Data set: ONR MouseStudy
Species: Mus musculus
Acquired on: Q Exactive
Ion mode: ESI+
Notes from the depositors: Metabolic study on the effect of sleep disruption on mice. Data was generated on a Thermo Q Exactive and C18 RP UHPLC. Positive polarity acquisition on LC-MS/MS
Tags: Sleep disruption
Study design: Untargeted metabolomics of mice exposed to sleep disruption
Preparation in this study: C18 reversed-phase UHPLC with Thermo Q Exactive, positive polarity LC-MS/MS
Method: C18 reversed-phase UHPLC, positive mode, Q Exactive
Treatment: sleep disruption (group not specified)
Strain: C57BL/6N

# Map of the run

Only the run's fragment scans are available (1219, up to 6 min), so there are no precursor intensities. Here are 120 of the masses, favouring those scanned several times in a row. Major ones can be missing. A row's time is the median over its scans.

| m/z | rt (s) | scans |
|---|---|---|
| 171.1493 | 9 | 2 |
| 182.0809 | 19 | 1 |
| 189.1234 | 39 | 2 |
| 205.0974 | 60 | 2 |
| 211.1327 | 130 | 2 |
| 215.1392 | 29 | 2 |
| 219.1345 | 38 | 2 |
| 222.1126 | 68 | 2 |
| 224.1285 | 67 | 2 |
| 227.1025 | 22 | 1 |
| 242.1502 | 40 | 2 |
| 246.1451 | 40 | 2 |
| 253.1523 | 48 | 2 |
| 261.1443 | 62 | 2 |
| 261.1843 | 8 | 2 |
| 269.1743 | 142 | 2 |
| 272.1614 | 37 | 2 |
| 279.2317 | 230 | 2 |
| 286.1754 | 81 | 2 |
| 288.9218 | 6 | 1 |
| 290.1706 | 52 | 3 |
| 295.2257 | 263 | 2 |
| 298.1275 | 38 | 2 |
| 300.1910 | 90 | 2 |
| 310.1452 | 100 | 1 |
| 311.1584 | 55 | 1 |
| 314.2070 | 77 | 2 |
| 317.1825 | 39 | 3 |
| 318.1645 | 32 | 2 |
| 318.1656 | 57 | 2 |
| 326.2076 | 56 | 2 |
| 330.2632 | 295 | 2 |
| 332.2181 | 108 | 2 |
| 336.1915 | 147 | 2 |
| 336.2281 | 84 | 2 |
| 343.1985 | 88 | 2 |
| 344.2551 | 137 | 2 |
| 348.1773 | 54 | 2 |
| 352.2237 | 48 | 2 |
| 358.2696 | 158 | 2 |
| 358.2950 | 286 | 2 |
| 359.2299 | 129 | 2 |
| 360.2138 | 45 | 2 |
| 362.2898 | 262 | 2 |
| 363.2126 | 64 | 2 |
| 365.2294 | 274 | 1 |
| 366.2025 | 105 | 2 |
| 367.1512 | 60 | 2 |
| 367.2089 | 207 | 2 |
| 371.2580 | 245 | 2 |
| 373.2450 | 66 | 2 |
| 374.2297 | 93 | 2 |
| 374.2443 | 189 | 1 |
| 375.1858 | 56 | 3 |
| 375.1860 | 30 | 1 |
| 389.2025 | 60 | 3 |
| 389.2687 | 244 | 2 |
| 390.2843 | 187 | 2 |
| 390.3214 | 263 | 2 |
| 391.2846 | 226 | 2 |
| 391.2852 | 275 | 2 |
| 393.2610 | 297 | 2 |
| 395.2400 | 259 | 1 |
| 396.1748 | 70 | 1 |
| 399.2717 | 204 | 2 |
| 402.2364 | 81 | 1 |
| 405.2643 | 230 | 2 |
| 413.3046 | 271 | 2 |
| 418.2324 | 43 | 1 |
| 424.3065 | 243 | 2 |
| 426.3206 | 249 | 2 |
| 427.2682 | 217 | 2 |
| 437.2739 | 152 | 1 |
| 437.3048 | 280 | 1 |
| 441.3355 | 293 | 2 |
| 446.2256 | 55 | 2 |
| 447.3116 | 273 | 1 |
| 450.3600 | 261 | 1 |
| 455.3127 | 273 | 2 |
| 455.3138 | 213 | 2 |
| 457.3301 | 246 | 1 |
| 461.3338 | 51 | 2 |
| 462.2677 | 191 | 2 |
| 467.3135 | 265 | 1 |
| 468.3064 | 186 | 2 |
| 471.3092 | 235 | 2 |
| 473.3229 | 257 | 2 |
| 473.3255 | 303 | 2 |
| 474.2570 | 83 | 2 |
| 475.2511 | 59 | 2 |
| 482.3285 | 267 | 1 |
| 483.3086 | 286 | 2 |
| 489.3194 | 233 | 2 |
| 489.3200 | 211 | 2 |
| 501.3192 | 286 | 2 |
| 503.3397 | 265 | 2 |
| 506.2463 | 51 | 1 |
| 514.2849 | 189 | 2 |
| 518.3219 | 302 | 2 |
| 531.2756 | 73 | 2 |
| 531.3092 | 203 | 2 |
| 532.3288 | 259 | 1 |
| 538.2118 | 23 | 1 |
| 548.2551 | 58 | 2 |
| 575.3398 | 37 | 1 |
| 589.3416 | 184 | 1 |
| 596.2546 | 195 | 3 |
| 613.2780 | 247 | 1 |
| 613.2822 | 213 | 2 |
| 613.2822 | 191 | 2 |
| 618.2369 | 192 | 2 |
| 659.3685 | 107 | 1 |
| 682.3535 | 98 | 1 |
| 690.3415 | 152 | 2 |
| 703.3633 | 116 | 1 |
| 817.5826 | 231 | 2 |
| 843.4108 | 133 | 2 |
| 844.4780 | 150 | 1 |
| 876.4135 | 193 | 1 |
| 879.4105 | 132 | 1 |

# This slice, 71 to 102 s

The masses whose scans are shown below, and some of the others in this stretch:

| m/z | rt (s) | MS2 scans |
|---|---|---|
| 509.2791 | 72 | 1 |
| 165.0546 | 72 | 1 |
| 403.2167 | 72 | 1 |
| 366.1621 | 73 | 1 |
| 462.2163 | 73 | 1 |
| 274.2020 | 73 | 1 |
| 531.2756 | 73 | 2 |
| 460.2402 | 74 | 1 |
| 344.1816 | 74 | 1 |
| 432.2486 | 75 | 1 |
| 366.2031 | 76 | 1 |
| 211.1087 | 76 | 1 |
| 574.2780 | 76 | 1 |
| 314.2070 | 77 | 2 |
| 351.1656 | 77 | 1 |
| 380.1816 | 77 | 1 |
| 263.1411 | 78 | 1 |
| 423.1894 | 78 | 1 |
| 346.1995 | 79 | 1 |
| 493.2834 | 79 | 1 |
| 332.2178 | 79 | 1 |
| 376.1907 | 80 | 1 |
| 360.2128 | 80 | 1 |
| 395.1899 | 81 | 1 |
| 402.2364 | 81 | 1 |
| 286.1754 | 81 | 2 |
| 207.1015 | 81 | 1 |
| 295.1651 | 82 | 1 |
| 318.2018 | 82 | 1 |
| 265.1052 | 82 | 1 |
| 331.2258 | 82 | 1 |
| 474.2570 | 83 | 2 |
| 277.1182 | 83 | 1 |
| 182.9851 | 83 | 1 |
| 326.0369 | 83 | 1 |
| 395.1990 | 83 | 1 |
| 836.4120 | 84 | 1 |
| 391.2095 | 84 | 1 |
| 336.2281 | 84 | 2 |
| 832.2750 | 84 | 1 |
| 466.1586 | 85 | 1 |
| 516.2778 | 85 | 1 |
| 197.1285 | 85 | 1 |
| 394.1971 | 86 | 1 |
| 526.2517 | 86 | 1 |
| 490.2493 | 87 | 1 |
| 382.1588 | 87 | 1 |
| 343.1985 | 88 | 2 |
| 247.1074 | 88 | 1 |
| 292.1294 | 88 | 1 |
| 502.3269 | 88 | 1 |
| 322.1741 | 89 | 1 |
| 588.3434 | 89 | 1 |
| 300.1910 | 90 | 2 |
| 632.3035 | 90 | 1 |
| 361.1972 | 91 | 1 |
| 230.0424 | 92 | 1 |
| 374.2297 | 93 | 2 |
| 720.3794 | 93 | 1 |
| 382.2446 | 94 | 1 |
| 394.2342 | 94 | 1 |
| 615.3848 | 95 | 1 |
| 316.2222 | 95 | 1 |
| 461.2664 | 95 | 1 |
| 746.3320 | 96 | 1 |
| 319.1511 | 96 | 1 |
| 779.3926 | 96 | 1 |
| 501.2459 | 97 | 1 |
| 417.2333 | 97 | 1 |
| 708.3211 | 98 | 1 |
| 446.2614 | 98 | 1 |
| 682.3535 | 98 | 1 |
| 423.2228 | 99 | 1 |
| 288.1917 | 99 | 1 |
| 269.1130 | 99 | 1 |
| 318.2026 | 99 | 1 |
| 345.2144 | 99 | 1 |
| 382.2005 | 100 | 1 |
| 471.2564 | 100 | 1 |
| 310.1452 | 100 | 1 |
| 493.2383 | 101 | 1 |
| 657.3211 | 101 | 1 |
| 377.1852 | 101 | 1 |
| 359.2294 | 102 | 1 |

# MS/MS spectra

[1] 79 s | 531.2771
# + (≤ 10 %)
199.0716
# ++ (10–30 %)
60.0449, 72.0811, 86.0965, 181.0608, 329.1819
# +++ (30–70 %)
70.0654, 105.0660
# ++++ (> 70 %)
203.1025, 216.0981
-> Likely formula C22H38N6O9 ([M+H]+, ion C22H39N6O9+). Confidence 0.96. Likely class: Polypeptides.
Assigned peaks: 216.0981 C8H14N3O4+; 203.1025 C8H15N2O4+; 181.0608 C8H9N2O3+; 105.0660 C3H9N2O2+; 86.0965 C5H12N+; 72.0811 C4H10N+; 70.0654 C4H8N+; 60.0449 C2H6NO+

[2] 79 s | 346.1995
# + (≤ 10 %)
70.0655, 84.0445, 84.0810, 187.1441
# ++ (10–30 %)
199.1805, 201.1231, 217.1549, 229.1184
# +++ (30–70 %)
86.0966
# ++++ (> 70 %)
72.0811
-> Likely formula C15H27N3O6 ([M+H]+, ion C15H28N3O6+). Confidence 0.97.
Assigned peaks: 229.1184 C10H17N2O4+; 217.1549 C10H21N2O3+; 201.1231 C9H17N2O3+; 199.1805 C11H23N2O+; 187.1441 C9H19N2O2+; 86.0966 C5H12N+; 84.0810 C5H10N+; 84.0445 C4H6NO+; 72.0811 C4H10N+; 70.0655 C4H8N+

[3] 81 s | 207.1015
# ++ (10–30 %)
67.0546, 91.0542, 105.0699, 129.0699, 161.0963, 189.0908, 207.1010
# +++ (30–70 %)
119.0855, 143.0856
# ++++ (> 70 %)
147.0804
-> Composition C12H15O3+; not identified further. Confidence 1.00.
Candidates for C12H14O3 [M+H]+, with the chance of each: CC(=O)C=CC=CC=CC1CCC(=O)O1 (in silico) (0.06); 1,5,5a,6,7,8a,9,9a-octahydroazuleno[6,7-b]furan-2,8-dione, O=C1CC2CC3C(=O)CCC3CC=C2O1 (0.06); something else (0.88)
Assigned peaks: 207.1010 C12H15O3+ precursor; 189.0908 C12H13O2+ (H2O lost); 161.0963 C11H13O+ (CH2O2 lost); 147.0804 C10H11O+ (C2H4O2 lost); 143.0856 C11H11+ (CH2O2 + H2O lost); 129.0699 C10H9+ (C2H6O3 lost); 119.0855 C9H11+ (C3H4O3 lost); 105.0699 C8H9+; 91.0542 C7H7+; 67.0546 C5H7+

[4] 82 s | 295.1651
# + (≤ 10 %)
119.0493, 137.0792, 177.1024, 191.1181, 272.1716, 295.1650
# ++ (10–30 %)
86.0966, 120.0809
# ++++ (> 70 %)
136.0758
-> C15H22N2O4, seen as [M+H]+. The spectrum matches H-Tyr-Leu-OH, CC(C)CC(NC(=O)C(N)Cc1ccc(O)cc1)C(=O)O (MSI level 2). Stereochemistry is not determined.
Assigned peaks: 295.1650 C15H23N2O4+ precursor; 177.1024 C10H13N2O+; 136.0758 C8H10NO+; 120.0809 C8H10N+; 119.0493 C8H7O+; 86.0966 C5H12N+

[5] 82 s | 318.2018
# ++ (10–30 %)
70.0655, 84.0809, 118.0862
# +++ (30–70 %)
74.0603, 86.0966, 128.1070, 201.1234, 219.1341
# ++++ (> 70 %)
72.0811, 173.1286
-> Likely formula C14H27N3O5 ([M+H]+, ion C14H28N3O5+). Confidence 0.99.
Candidates for C14H27N3O5 [M+H]+, with the chance of each: Val-Thr-Val, CC(C)C(N)C(=O)NC(C(=O)NC(C(=O)O)C(C)C)C(C)O (0.49); something else (0.51)
Assigned peaks: 219.1341 C9H19N2O4+ (C5H9NO lost); 201.1234 C9H17N2O3+; 173.1286 C8H17N2O2+; 128.1070 C7H14NO+; 118.0862 C5H12NO2+; 86.0966 C5H12N+; 84.0809 C5H10N+; 74.0603 C3H8NO+; 72.0811 C4H10N+; 70.0655 C4H8N+

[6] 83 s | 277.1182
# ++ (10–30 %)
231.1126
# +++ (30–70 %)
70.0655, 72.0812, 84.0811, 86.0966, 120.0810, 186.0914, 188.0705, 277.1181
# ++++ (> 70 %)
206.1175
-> Likely formula C14H16N2O4 ([M+H]+, ion C14H17N2O4+). Confidence 0.72.
Assigned peaks: 277.1181 C14H17N2O4+ precursor; 231.1126 C13H15N2O2+ (CH2O2 lost); 206.1175 C12H16NO2+ (C2HNO2 lost); 188.0705 C11H10NO2+ (C3H7NO2 lost); 186.0914 C12H12NO+ (C2H5NO3 lost); 120.0810 C8H10N+; 86.0966 C5H12N+; 84.0811 C5H10N+; 72.0812 C4H10N+; 70.0655 C4H8N+

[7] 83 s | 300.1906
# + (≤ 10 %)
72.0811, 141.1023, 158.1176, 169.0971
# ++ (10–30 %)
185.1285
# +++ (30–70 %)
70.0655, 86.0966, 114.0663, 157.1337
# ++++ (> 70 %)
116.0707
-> Likely formula C14H25N3O4 ([M+H]+, ion C14H26N3O4+). Confidence 0.99. Likely class: Carboxylic acids and derivatives.
Candidates for C14H25N3O4 [M+H]+, with the chance of each: Ala-Ile-Pro, CCC(C)C(NC(=O)C(C)N)C(=O)N1CCCC1C(=O)O (0.34); Ala-Leu-Pro, CC(C)CC(NC(=O)C(C)N)C(=O)N1CCCC1C(=O)O (0.09); Leu-Ala-Pro, CC(C)CC(N)C(=O)NC(C)C(=O)N1CCCC1C(=O)O (0.04); something else (0.53)
Assigned peaks: 185.1285 C9H17N2O2+; 169.0971 C8H13N2O2+; 158.1176 C8H16NO2+; 157.1337 C8H17N2O+; 141.1023 C7H13N2O+; 116.0707 C5H10NO2+; 114.0663 C4H8N3O+; 86.0966 C5H12N+; 72.0811 C4H10N+; 70.0655 C4H8N+

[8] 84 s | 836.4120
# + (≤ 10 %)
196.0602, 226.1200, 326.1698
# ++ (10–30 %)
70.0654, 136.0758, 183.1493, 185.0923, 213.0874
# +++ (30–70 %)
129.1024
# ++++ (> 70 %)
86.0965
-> Likely formula C37H57N9O13 ([M+H]+, ion C37H58N9O13+). Confidence 0.90. Likely class: Polypeptides.
Candidates for C37H57N9O13 [M+H]+, with the chance of each: CCC(C)C(NC(=O)C1CCCN1C(=O)C(N)CC(=O)O)C(=O)NC(Cc1ccc(O)cc1)C(=O)NC(CO)C(=O)NC(CC(N)=O)C(=O)NC(CCCCN)C(=O)O (in silico) (0.10); something else (0.90)
Assigned peaks: 196.0602 C9H10NO4+; 185.0923 C8H13N2O3+; 183.1493 C10H19N2O+; 136.0758 C8H10NO+; 129.1024 C6H13N2O+; 86.0965 C5H12N+; 70.0654 C4H8N+

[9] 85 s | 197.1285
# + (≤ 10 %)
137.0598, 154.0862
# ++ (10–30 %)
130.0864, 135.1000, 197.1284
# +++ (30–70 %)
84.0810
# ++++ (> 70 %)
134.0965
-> Composition C10H17N2O2+; not identified further. Confidence 0.99. Likely class: Carboxylic acids and derivatives.
Assigned peaks: 197.1284 C10H17N2O2+ precursor; 154.0862 C8H12NO2+ (C2H5N lost); 137.0598 C8H9O2+ (C2H8N2 lost); 134.0965 C9H12N+ (CH5NO2 lost); 130.0864 C6H12NO2+ (C4H5N lost); 84.0810 C5H10N+

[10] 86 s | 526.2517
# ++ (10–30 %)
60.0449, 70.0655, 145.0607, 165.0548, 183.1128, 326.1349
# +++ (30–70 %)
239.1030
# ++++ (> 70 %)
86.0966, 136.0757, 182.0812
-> Likely formula C23H35N5O9 ([M+H]+, ion C23H36N5O9+). Confidence 0.94. Likely class: Polypeptides.
Candidates for C23H35N5O9 [M+H]+, with the chance of each: CC(C)CC(N)C(=O)NC(CO)C(=O)NC(CO)C(=O)NCC(=O)NC(Cc1ccc(O)cc1)C(=O)O (in silico) (0.21); something else (0.79)
Assigned peaks: 326.1349 C14H20N3O6+; 239.1030 C11H15N2O4+; 183.1128 C9H15N2O2+; 182.0812 C9H12NO3+; 165.0548 C9H9O3+; 145.0607 C5H9N2O3+; 136.0757 C8H10NO+; 86.0966 C5H12N+; 70.0655 C4H8N+; 60.0449 C2H6NO+

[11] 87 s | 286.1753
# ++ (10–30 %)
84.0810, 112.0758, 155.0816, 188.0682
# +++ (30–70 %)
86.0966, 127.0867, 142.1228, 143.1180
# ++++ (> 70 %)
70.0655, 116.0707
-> Likely formula C13H23N3O4 ([M+H]+, ion C13H24N3O4+). Confidence 0.91. Likely class: Carboxylic acids and derivatives.
Candidates for C13H23N3O4 [M+H]+, with the chance of each: Gly-Ile-Pro, CCC(C)C(NC(=O)CN)C(=O)N1CCCC1C(=O)O (0.46); Gly-Leu-Pro, CC(C)CC(NC(=O)CN)C(=O)N1CCCC1C(=O)O (0.04); something else (0.50)
Assigned peaks: 155.0816 C7H11N2O2+; 143.1180 C7H15N2O+; 142.1228 C8H16NO+; 127.0867 C6H11N2O+; 116.0707 C5H10NO2+; 112.0758 C6H10NO+; 86.0966 C5H12N+; 84.0810 C5H10N+; 70.0655 C4H8N+

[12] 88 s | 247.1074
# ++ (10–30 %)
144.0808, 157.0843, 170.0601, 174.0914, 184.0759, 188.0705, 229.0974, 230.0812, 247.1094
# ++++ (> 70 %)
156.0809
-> Likely formula C13H14N2O3 ([M+H]+, ion C13H15N2O3+). Confidence 0.95.
Candidates for C13H14N2O3 [M+H]+, with the chance of each: O=C(O)C1Cc2c([nH]c3ccccc23)C(CO)N1 (0.43); 2-amino-5-(1H-indol-3-yl)-4-oxopentanoic acid, NC(CC(=O)Cc1c[nH]c2ccccc12)C(=O)O (0.04); something else (0.53)
Assigned peaks: 247.1094 C13H15N2O3+ precursor; 230.0812 C13H12NO3+ (NH3 lost); 229.0974 C13H13N2O2+ (H2O lost); 188.0705 C11H10NO2+ (C2H5NO lost); 184.0759 C12H10NO+ (CH5NO2 lost); 174.0914 C11H12NO+ (C2H3NO2 lost); 170.0601 C11H8NO+ (C2H7NO2 lost); 156.0809 C11H10N+ (C2H5NO3 lost); 144.0808 C10H10N+

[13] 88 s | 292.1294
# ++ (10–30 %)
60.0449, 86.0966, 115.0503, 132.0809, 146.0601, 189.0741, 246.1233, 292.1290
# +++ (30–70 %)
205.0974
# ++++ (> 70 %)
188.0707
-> Likely NC(CO)C(=O)NC(Cc1c[nH]c2ccccc12)C(=O)O or a close isomer (C14H17N3O4, [M+H]+). Confidence 0.73.
Assigned peaks: 292.1290 C14H18N3O4+ precursor; 246.1233 C13H16N3O2+ (CH2O2 lost); 205.0974 C11H13N2O2+ (C3H5NO2 lost); 188.0707 C11H10NO2+; 146.0601 C9H8NO+; 132.0809 C9H10N+; 115.0503 C4H7N2O2+; 86.0966 C5H12N+; 60.0449 C2H6NO+

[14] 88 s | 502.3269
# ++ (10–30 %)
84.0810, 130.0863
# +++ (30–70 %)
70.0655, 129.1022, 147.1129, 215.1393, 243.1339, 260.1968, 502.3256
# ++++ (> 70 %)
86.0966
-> Likely formula C23H43N5O7 ([M+H]+, ion C23H44N5O7+). Confidence 0.98. Likely class: Polypeptides.
Assigned peaks: 502.3256 C23H44N5O7+ precursor; 260.1968 C12H26N3O3+; 243.1339 C11H19N2O4+; 215.1393 C10H19N2O3+; 147.1129 C6H15N2O2+; 130.0863 C6H12NO2+; 129.1022 C6H13N2O+; 86.0966 C5H12N+; 84.0810 C5H10N+; 70.0655 C4H8N+

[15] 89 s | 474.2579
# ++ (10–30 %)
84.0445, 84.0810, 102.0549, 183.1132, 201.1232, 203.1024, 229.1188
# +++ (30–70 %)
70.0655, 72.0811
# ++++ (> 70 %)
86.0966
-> Best ion formula, uncertain: C20H36N5O8+. A better scan would help confirm this. Confidence 0.74.
Assigned peaks: 229.1188 C10H17N2O4+; 203.1024 C8H15N2O4+; 201.1232 C9H17N2O3+; 183.1132 C9H15N2O2+; 102.0549 C4H8NO2+; 86.0966 C5H12N+; 84.0810 C5H10N+; 84.0445 C4H6NO+; 72.0811 C4H10N+; 70.0655 C4H8N+

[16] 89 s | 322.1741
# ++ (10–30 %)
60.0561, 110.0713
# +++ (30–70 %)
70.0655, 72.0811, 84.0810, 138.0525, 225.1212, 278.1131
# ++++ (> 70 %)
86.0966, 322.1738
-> Elutes with scan 7, and the two masses fit one molecule, C14H25N3O4, as [M+H]+ there and [M+Na]+ here. That would make the ion C14H25N3NaO4+.
Assigned peaks: 322.1738 C14H25N3NaO4+ precursor; 225.1212 C9H18N2NaO3+ (C5H7NO lost); 138.0525 C5H9NNaO2+; 110.0713 C5H8N3+; 86.0966 C5H12N+; 84.0810 C5H10N+; 72.0811 C4H10N+; 70.0655 C4H8N+

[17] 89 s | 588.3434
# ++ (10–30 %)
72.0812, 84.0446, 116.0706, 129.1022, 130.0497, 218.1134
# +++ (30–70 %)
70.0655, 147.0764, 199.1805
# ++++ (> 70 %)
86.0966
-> Fragments with one fitting formula: 147.0764 C5H11N2O3+, 130.0497 C5H8NO3+, 116.0706 C5H10NO2+, 86.0966 C5H12N+, 84.0446 C4H6NO+, 72.0812 C4H10N+, 70.0655 C4H8N+. Often a marker: 86.0966 (leucine or isoleucine immonium), 84.0446 (glutamate or glutamine fragment), 70.0655 (proline immonium); isomers are possible. No confident formula. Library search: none.

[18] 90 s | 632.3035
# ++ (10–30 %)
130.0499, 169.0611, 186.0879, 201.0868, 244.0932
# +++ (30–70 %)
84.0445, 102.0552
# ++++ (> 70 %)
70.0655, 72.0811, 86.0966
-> Fragments with one fitting formula: 130.0499 C5H8NO3+, 102.0552 C4H8NO2+, 86.0966 C5H12N+, 84.0445 C4H6NO+, 72.0811 C4H10N+, 70.0655 C4H8N+. Often a marker: 86.0966 (leucine or isoleucine immonium), 84.0445 (glutamate or glutamine fragment), 70.0655 (proline immonium); isomers are possible. No confident formula. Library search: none.

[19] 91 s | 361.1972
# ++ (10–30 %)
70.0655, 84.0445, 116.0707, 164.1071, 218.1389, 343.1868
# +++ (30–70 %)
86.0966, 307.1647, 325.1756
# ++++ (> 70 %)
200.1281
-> Likely formula C16H28N2O7 ([M+H]+, ion C16H29N2O7+). Confidence 0.89. Likely class: Carboxylic acids and derivatives.
Assigned peaks: 343.1868 C16H27N2O6+ (H2O lost); 325.1756 C16H25N2O5+ (2 H2O lost); 307.1647 C16H23N2O4+ (3 H2O lost); 218.1389 C10H20NO4+; 200.1281 C10H18NO3+; 164.1071 C10H14NO+; 116.0707 C5H10NO2+; 86.0966 C5H12N+; 84.0445 C4H6NO+; 70.0655 C4H8N+

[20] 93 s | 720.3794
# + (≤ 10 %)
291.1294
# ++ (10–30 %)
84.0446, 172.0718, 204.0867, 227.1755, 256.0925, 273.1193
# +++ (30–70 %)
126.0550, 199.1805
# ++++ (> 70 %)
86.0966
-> Likely formula C30H53N7O13 ([M+H]+, ion C30H54N7O13+). Confidence 0.93. Likely class: Polypeptides.
Assigned peaks: 291.1294 C10H19N4O6+; 256.0925 C10H14N3O5+; 227.1755 C12H23N2O2+; 204.0867 C8H14NO5+; 199.1805 C11H23N2O+; 172.0718 C6H10N3O3+; 126.0550 C6H8NO2+; 86.0966 C5H12N+; 84.0446 C4H6NO+

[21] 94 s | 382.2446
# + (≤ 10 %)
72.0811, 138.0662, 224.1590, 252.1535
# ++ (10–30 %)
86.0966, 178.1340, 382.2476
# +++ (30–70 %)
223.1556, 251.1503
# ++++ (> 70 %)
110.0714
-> [M+H]+ of C18H31N5O4; a weak lead is CCC(C)C(NC(=O)C(Cc1cnc[nH]1)NC(=O)C(N)CC(C)C)C(=O)O or something close to it. Confidence 0.52.
Assigned peaks: 382.2476 C18H32N5O4+ precursor; 251.1503 C12H19N4O2+; 223.1556 C11H19N4O+; 178.1340 C10H16N3+; 138.0662 C6H8N3O+; 110.0714 C5H8N3+; 86.0966 C5H12N+; 72.0811 C4H10N+

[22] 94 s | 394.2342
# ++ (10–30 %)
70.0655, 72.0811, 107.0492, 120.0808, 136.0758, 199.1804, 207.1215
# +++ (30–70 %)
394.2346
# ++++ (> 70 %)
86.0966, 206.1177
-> Fragments with one fitting formula: 120.0808 C8H10N+, 86.0966 C5H12N+, 72.0811 C4H10N+, 70.0655 C4H8N+. Often a marker: 86.0966 (leucine or isoleucine immonium), 70.0655 (proline immonium); isomers are possible. Ranked ion formulas (unconfirmed): C20H32N3O5+ 0.28. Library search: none.

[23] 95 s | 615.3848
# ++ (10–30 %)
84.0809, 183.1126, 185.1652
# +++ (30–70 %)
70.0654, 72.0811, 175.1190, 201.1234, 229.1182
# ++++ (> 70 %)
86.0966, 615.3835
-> Likely formula C27H50N8O8 ([M+H]+, ion C27H51N8O8+). Confidence 0.99. Likely class: Polypeptides.
Candidates for C27H50N8O8 [M+H]+, with the chance of each: CC(C)CC(NC(=O)C(NC(=O)C(N)CCC(=O)O)C(C)C)C(=O)NC(C(=O)NC(CCCNC(=N)N)C(=O)O)C(C)C (in silico) (0.11); something else (0.89)
Assigned peaks: 615.3835 C27H51N8O8+ precursor; 229.1182 C10H17N2O4+; 201.1234 C9H17N2O3+; 185.1652 C10H21N2O+; 183.1126 C9H15N2O2+; 175.1190 C6H15N4O2+; 86.0966 C5H12N+; 84.0809 C5H10N+; 72.0811 C4H10N+; 70.0654 C4H8N+

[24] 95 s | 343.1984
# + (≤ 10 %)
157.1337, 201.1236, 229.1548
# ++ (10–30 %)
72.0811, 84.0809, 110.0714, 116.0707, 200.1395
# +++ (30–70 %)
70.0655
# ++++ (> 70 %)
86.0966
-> Likely formula C15H26N4O5 ([M+H]+, ion C15H27N4O5+). Confidence 0.96. Likely class: Carboxylic acids and derivatives.
Candidates for C15H26N4O5 [M+H]+, with the chance of each: Asn-Ile-Pro, CCC(C)C(NC(=O)C(N)CC(N)=O)C(=O)N1CCCC1C(=O)O (0.11); Asn-Leu-Pro, CC(C)CC(NC(=O)C(N)CC(N)=O)C(=O)N1CCCC1C(=O)O (0.06); something else (0.83)
Assigned peaks: 229.1548 C11H21N2O3+; 201.1236 C9H17N2O3+; 200.1395 C9H18N3O2+; 157.1337 C8H17N2O+; 116.0707 C5H10NO2+; 110.0714 C5H8N3+; 86.0966 C5H12N+; 84.0809 C5H10N+; 72.0811 C4H10N+; 70.0655 C4H8N+

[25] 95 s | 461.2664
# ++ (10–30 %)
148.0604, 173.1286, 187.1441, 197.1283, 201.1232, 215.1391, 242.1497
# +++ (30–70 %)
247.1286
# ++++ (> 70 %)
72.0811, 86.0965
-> Fragments with one fitting formula: 86.0965 C5H12N+, 72.0811 C4H10N+. Often a marker: 86.0965 (leucine or isoleucine immonium); isomers are possible. No confident formula. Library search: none.

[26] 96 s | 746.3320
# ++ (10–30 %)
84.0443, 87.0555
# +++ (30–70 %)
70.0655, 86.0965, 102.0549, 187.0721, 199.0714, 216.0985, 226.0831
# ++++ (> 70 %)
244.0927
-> Fragments with one fitting formula: 102.0549 C4H8NO2+, 87.0555 C3H7N2O+, 86.0965 C5H12N+, 84.0443 C4H6NO+, 70.0655 C4H8N+. Often a marker: 86.0965 (leucine or isoleucine immonium), 84.0443 (glutamate or glutamine fragment), 70.0655 (proline immonium); isomers are possible. No confident formula. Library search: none.

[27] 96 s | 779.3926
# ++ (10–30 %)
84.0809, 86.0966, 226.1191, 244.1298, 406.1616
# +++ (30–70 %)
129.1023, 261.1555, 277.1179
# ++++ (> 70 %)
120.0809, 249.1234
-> Composition C35H55N8O12+; not identified further. Confidence 0.97. Likely class: Carboxylic acids and derivatives.
Assigned peaks: 277.1179 C14H17N2O4+; 261.1555 C10H21N4O4+; 249.1234 C13H17N2O3+; 226.1191 C10H16N3O3+; 129.1023 C6H13N2O+; 120.0809 C8H10N+; 86.0966 C5H12N+; 84.0809 C5H10N+

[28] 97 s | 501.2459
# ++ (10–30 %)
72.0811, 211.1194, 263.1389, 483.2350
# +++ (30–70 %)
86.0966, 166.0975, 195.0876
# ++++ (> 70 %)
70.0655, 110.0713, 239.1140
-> Likely formula C24H32N6O6 ([M+H]+, ion C24H33N6O6+). Confidence 0.99. Likely class: Polypeptides.
Candidates for C24H32N6O6 [M+H]+, with the chance of each: CC(O)C(NC(=O)C(N)Cc1cnc[nH]1)C(=O)N1CCCC1C(=O)NC(Cc1ccccc1)C(=O)O (in silico) (0.21); something else (0.79)
Assigned peaks: 483.2350 C24H31N6O5+ (H2O lost); 263.1389 C14H19N2O3+; 239.1140 C10H15N4O3+; 211.1194 C9H15N4O2+; 195.0876 C8H11N4O2+; 166.0975 C8H12N3O+; 110.0713 C5H8N3+; 86.0966 C5H12N+; 72.0811 C4H10N+; 70.0655 C4H8N+

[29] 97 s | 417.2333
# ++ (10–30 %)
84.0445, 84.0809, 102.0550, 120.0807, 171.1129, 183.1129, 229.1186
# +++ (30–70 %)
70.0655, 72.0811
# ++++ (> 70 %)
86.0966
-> Likely formula C18H32N4O7 ([M+H]+, ion C18H33N4O7+). Confidence 0.97. Likely class: Polypeptides.
Assigned peaks: 229.1186 C10H17N2O4+; 183.1129 C9H15N2O2+; 171.1129 C8H15N2O2+; 120.0807 C8H10N+; 102.0550 C4H8NO2+; 86.0966 C5H12N+; 84.0809 C5H10N+; 84.0445 C4H6NO+; 72.0811 C4H10N+; 70.0655 C4H8N+

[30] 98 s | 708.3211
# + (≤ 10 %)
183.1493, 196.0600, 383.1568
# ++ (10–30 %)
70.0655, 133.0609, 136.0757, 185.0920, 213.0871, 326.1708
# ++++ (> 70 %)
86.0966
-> Fragments with one fitting formula: 86.0966 C5H12N+, 70.0655 C4H8N+. Often a marker: 86.0966 (leucine or isoleucine immonium), 70.0655 (proline immonium); isomers are possible. No confident formula. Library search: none.

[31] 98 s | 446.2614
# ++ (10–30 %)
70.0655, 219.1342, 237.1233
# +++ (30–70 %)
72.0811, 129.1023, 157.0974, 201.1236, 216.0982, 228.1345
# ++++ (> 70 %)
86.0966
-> Likely formula C19H35N5O7 ([M+H]+, ion C19H36N5O7+). Confidence 0.95.
Assigned peaks: 237.1233 C12H17N2O3+; 228.1345 C10H18N3O3+; 219.1342 C9H19N2O4+; 216.0982 C8H14N3O4+; 201.1236 C9H17N2O3+; 157.0974 C7H13N2O2+; 129.1023 C6H13N2O+; 86.0966 C5H12N+; 72.0811 C4H10N+; 70.0655 C4H8N+

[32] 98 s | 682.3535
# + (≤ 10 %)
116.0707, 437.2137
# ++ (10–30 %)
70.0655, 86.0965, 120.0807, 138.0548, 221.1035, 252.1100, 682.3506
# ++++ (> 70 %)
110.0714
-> Likely formula C29H47N9O10 ([M+H]+, ion C29H48N9O10+). Confidence 0.88. Likely class: Polypeptides.
Assigned peaks: 682.3506 C29H48N9O10+ precursor; 252.1100 C10H14N5O3+; 221.1035 C10H13N4O2+; 138.0548 C7H8NO2+; 120.0807 C8H10N+; 116.0707 C5H10NO2+; 110.0714 C5H8N3+; 86.0965 C5H12N+; 70.0655 C4H8N+

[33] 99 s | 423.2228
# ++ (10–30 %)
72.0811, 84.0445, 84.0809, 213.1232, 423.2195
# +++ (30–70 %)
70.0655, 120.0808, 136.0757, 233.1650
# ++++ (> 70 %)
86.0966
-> Likely formula C20H30N4O6 ([M+H]+, ion C20H31N4O6+). Confidence 0.90. Likely class: Polypeptides.
Assigned peaks: 423.2195 C20H31N4O6+ precursor; 233.1650 C14H21N2O+; 213.1232 C10H17N2O3+; 136.0757 C8H10NO+; 120.0808 C8H10N+; 86.0966 C5H12N+; 84.0809 C5H10N+; 84.0445 C4H6NO+; 72.0811 C4H10N+; 70.0655 C4H8N+

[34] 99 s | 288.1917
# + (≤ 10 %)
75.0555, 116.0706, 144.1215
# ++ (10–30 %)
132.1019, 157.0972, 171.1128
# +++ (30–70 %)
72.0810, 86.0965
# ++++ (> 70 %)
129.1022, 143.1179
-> Likely formula C13H25N3O4 ([M+H]+, ion C13H26N3O4+). Confidence 0.96. Likely class: Carboxylic acids and derivatives.
Candidates for C13H25N3O4 [M+H]+, with the chance of each: Gly-Val-Leu, CC(C)CC(NC(=O)C(NC(=O)CN)C(C)C)C(=O)O (0.32); Gly-Val-Ile, CCC(C)C(NC(=O)C(NC(=O)CN)C(C)C)C(=O)O (0.07); something else (0.61)
Assigned peaks: 171.1128 C8H15N2O2+; 157.0972 C7H13N2O2+; 143.1179 C7H15N2O+; 132.1019 C6H14NO2+; 129.1022 C6H13N2O+; 116.0706 C5H10NO2+; 86.0965 C5H12N+; 75.0555 C2H7N2O+; 72.0810 C4H10N+

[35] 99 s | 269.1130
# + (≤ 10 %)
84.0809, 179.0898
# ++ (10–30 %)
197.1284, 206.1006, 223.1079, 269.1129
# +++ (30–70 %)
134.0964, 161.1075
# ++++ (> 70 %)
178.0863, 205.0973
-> Likely formula C12H16N2O5 ([M+H]+, ion C12H17N2O5+). Confidence 0.99. Likely class: Carboxylic acids and derivatives.
Candidates for C12H16N2O5 [M+H]+, with the chance of each: NC(CCCCn1c(C=O)ccc1C(=O)O)C(=O)O (in silico) (0.18); something else (0.82)
Assigned peaks: 269.1129 C12H17N2O5+ precursor; 223.1079 C11H15N2O3+ (CH2O2 lost); 205.0973 C11H13N2O2+ (CH2O2 + H2O lost); 197.1284 C10H17N2O2+ (C2O3 lost); 178.0863 C10H12NO2+ (C2H5NO3 lost); 161.1075 C10H13N2+; 134.0964 C9H12N+; 84.0809 C5H10N+

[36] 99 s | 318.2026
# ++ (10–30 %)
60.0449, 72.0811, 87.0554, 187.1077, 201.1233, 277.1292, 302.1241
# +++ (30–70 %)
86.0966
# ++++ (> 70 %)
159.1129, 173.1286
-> Likely formula C14H27N3O5 ([M+H]+, ion C14H28N3O5+). Confidence 0.98. Likely class: Carboxylic acids and derivatives.
Candidates for C14H27N3O5 [M+H]+, with the chance of each: Ser-Val-Ile, CCC(C)C(NC(=O)C(NC(=O)C(N)CO)C(C)C)C(=O)O (0.20); Ser-Val-Leu, CC(C)CC(NC(=O)C(NC(=O)C(N)CO)C(C)C)C(=O)O (0.15); Ser-Leu-Val, CC(C)CC(NC(=O)C(N)CO)C(=O)NC(C(=O)O)C(C)C (0.07); something else (0.58)
Assigned peaks: 201.1233 C9H17N2O3+; 187.1077 C8H15N2O3+; 173.1286 C8H17N2O2+; 159.1129 C7H15N2O2+; 87.0554 C3H7N2O+; 86.0966 C5H12N+; 72.0811 C4H10N+; 60.0449 C2H6NO+

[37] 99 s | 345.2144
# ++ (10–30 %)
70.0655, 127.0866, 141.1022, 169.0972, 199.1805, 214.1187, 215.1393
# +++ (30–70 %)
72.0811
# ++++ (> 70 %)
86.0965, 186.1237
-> Likely formula C15H28N4O5 ([M+H]+, ion C15H29N4O5+). Confidence 0.98.
Assigned peaks: 215.1393 C10H19N2O3+; 214.1187 C9H16N3O3+; 199.1805 C11H23N2O+; 186.1237 C8H16N3O2+; 169.0972 C8H13N2O2+; 141.1022 C7H13N2O+; 127.0866 C6H11N2O+; 86.0965 C5H12N+; 72.0811 C4H10N+; 70.0655 C4H8N+

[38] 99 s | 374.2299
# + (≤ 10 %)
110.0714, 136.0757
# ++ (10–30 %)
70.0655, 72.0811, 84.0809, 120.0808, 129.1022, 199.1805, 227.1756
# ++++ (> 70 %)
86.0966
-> [M+H]+ of C17H31N3O6; a weak lead is Ile-Ile-Glu, CCC(C)C(N)C(=O)NC(C(=O)NC(CCC(=O)O)C(=O)O)C(C)CC or something close to it. Confidence 0.51.
Candidates for C17H31N3O6 [M+H]+, with the chance of each: Ile-Ile-Glu, CCC(C)C(N)C(=O)NC(C(=O)NC(CCC(=O)O)C(=O)O)C(C)CC (0.16); Leu-Leu-Glu, CC(C)CC(N)C(=O)NC(CC(C)C)C(=O)NC(CCC(=O)O)C(=O)O (0.10); Ile-Leu-Glu, CCC(C)C(N)C(=O)NC(CC(C)C)C(=O)NC(CCC(=O)O)C(=O)O (0.07); Leu-Ile-Glu, CCC(C)C(NC(=O)C(N)CC(C)C)C(=O)NC(CCC(=O)O)C(=O)O (0.05); something else (0.62)
Assigned peaks: 227.1756 C12H23N2O2+; 199.1805 C11H23N2O+; 136.0757 C8H10NO+; 129.1022 C6H13N2O+; 120.0808 C8H10N+; 110.0714 C5H8N3+; 86.0966 C5H12N+; 84.0809 C5H10N+; 72.0811 C4H10N+; 70.0655 C4H8N+

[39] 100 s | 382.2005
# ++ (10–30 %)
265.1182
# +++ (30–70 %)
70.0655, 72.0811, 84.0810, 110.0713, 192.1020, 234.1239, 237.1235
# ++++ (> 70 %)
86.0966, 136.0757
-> Fragments with one fitting formula: 86.0966 C5H12N+, 84.0810 C5H10N+, 72.0811 C4H10N+, 70.0655 C4H8N+. Often a marker: 86.0966 (leucine or isoleucine immonium), 84.0810 (lysine or pipecolate immonium), 70.0655 (proline immonium); isomers are possible. No confident formula. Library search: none.

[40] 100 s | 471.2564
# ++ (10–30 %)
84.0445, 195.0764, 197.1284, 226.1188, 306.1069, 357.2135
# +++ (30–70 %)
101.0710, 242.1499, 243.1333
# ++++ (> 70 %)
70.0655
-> Likely formula C20H34N6O7 ([M+H]+, ion C20H35N6O7+). Confidence 1.00.
Candidates for C20H34N6O7 [M+H]+, with the chance of each: CC(C)CC(NC(=O)C(CCC(N)=O)NC(=O)C1CCCN1C(=O)C(N)CC(N)=O)C(=O)O (in silico) (0.09); CCC(C)C(NC(=O)C(CCC(N)=O)NC(=O)C1CCCN1C(=O)C(N)CC(N)=O)C(=O)O (in silico) (0.04); something else (0.87)
Assigned peaks: 357.2135 C16H29N4O5+; 243.1333 C11H19N2O4+; 242.1499 C11H20N3O3+; 226.1188 C10H16N3O3+; 197.1284 C10H17N2O2+; 195.0764 C9H11N2O3+; 101.0710 C4H9N2O+; 84.0445 C4H6NO+; 70.0655 C4H8N+

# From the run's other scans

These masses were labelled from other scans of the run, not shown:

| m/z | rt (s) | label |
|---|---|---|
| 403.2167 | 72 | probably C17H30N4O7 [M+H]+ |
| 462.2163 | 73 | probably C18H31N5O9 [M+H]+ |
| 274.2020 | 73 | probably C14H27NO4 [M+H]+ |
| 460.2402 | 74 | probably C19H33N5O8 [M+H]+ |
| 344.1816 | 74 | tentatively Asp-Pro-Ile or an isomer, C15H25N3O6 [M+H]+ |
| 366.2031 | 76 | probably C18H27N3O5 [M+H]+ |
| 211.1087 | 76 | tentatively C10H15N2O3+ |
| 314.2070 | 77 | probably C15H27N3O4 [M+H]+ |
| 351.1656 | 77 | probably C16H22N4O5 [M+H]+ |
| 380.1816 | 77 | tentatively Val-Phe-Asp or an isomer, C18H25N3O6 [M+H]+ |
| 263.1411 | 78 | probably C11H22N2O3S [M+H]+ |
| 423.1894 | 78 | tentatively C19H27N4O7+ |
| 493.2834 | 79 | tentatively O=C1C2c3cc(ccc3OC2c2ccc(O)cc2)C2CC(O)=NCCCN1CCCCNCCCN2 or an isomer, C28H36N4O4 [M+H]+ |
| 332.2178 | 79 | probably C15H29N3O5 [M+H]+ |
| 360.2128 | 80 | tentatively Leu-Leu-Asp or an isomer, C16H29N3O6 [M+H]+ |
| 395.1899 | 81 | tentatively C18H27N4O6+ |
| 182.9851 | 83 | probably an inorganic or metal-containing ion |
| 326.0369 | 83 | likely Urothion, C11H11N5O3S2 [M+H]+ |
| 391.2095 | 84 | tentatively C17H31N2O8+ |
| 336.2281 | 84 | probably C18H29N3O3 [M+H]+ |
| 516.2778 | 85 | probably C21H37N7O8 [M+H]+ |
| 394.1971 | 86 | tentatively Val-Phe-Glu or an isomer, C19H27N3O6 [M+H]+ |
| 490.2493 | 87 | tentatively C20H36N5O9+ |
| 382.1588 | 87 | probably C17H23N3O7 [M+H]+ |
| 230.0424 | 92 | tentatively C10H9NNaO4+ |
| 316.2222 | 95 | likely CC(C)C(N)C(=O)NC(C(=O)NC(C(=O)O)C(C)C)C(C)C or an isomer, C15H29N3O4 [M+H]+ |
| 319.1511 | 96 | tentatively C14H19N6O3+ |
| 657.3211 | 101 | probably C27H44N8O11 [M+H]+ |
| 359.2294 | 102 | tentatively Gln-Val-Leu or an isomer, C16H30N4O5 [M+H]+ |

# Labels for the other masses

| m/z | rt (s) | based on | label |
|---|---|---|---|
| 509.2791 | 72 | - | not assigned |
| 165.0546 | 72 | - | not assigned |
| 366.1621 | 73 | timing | probably [M+Na]+ of the molecule that gives 344.1816 (tentatively Asp-Pro-Ile or an isomer) |
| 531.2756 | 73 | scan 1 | probably C22H38N6O9 [M+H]+ |
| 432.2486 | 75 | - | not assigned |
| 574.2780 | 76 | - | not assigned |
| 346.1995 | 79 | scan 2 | probably C15H27N3O6 [M+H]+ |
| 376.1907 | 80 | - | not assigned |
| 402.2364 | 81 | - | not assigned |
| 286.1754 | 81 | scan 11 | probably C13H23N3O4 [M+H]+ |
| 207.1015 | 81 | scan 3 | C12H15O3+ |
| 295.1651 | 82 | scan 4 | putatively H-Tyr-Leu-OH or an isomer, C15H22N2O4 [M+H]+ |
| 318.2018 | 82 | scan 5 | probably C14H27N3O5 [M+H]+ |
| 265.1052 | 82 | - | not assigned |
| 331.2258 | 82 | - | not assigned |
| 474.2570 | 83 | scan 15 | tentatively C20H36N5O8+ |
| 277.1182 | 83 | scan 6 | probably C14H16N2O4 [M+H]+ |
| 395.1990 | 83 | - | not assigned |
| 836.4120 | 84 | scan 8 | probably C37H57N9O13 [M+H]+ |
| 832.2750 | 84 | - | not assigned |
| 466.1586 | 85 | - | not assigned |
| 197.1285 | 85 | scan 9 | C10H17N2O2+ |
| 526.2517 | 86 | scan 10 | probably C23H35N5O9 [M+H]+ |
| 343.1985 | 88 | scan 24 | probably C15H26N4O5 [M+H]+ |
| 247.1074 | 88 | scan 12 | probably C13H14N2O3 [M+H]+ |
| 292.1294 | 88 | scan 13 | likely NC(CO)C(=O)NC(Cc1c[nH]c2ccccc12)C(=O)O or an isomer, C14H17N3O4 [M+H]+ |
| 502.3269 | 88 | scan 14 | probably C23H43N5O7 [M+H]+ |
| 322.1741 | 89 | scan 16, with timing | probably [M+Na]+ of the molecule that gives 300.1910 (C14H25N3O4) |
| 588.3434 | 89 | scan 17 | not assigned |
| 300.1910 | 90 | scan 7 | probably C14H25N3O4 [M+H]+ |
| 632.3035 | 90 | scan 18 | not assigned |
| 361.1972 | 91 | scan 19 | probably C16H28N2O7 [M+H]+ |
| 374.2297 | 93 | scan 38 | tentatively Ile-Ile-Glu or an isomer, C17H31N3O6 [M+H]+ |
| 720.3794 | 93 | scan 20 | probably C30H53N7O13 [M+H]+ |
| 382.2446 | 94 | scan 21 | tentatively CCC(C)C(NC(=O)C(Cc1cnc[nH]1)NC(=O)C(N)CC(C)C)C(=O)O or an isomer, C18H31N5O4 [M+H]+ |
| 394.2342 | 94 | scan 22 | not assigned |
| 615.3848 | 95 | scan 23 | probably C27H50N8O8 [M+H]+ |
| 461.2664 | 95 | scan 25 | not assigned |
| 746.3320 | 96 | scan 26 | not assigned |
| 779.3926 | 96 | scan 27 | C35H55N8O12+ |
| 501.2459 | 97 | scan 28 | probably C24H32N6O6 [M+H]+ |
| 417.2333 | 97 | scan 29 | probably C18H32N4O7 [M+H]+ |
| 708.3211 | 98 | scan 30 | not assigned |
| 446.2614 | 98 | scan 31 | probably C19H35N5O7 [M+H]+ |
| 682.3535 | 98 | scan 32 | probably C29H47N9O10 [M+H]+ |
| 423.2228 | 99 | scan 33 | probably C20H30N4O6 [M+H]+ |
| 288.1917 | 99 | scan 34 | probably C13H25N3O4 [M+H]+ |
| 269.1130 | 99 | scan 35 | probably C12H16N2O5 [M+H]+ |
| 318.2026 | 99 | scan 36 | probably C14H27N3O5 [M+H]+ |
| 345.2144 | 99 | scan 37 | probably C15H28N4O5 [M+H]+ |
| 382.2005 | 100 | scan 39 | not assigned |
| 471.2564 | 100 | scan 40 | probably C20H34N6O7 [M+H]+ |
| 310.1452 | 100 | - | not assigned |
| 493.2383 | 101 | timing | probably [M+Na]+ of the molecule that gives 471.2564 (C20H34N6O7) |
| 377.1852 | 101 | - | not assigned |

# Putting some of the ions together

- At 74 s, 2 masses probably come from one molecule, tentatively Asp-Pro-Ile or an isomer (C15H25N3O6): 344.1816 [M+H]+ and 366.1621 [M+Na]+.
- At 90 s, 2 masses probably come from one molecule, C14H25N3O4: 300.1910 [M+H]+ and 322.1741 [M+Na]+.
- At 100 s, 2 masses probably come from one molecule, C20H34N6O7: 471.2564 [M+H]+ and 493.2383 [M+Na]+.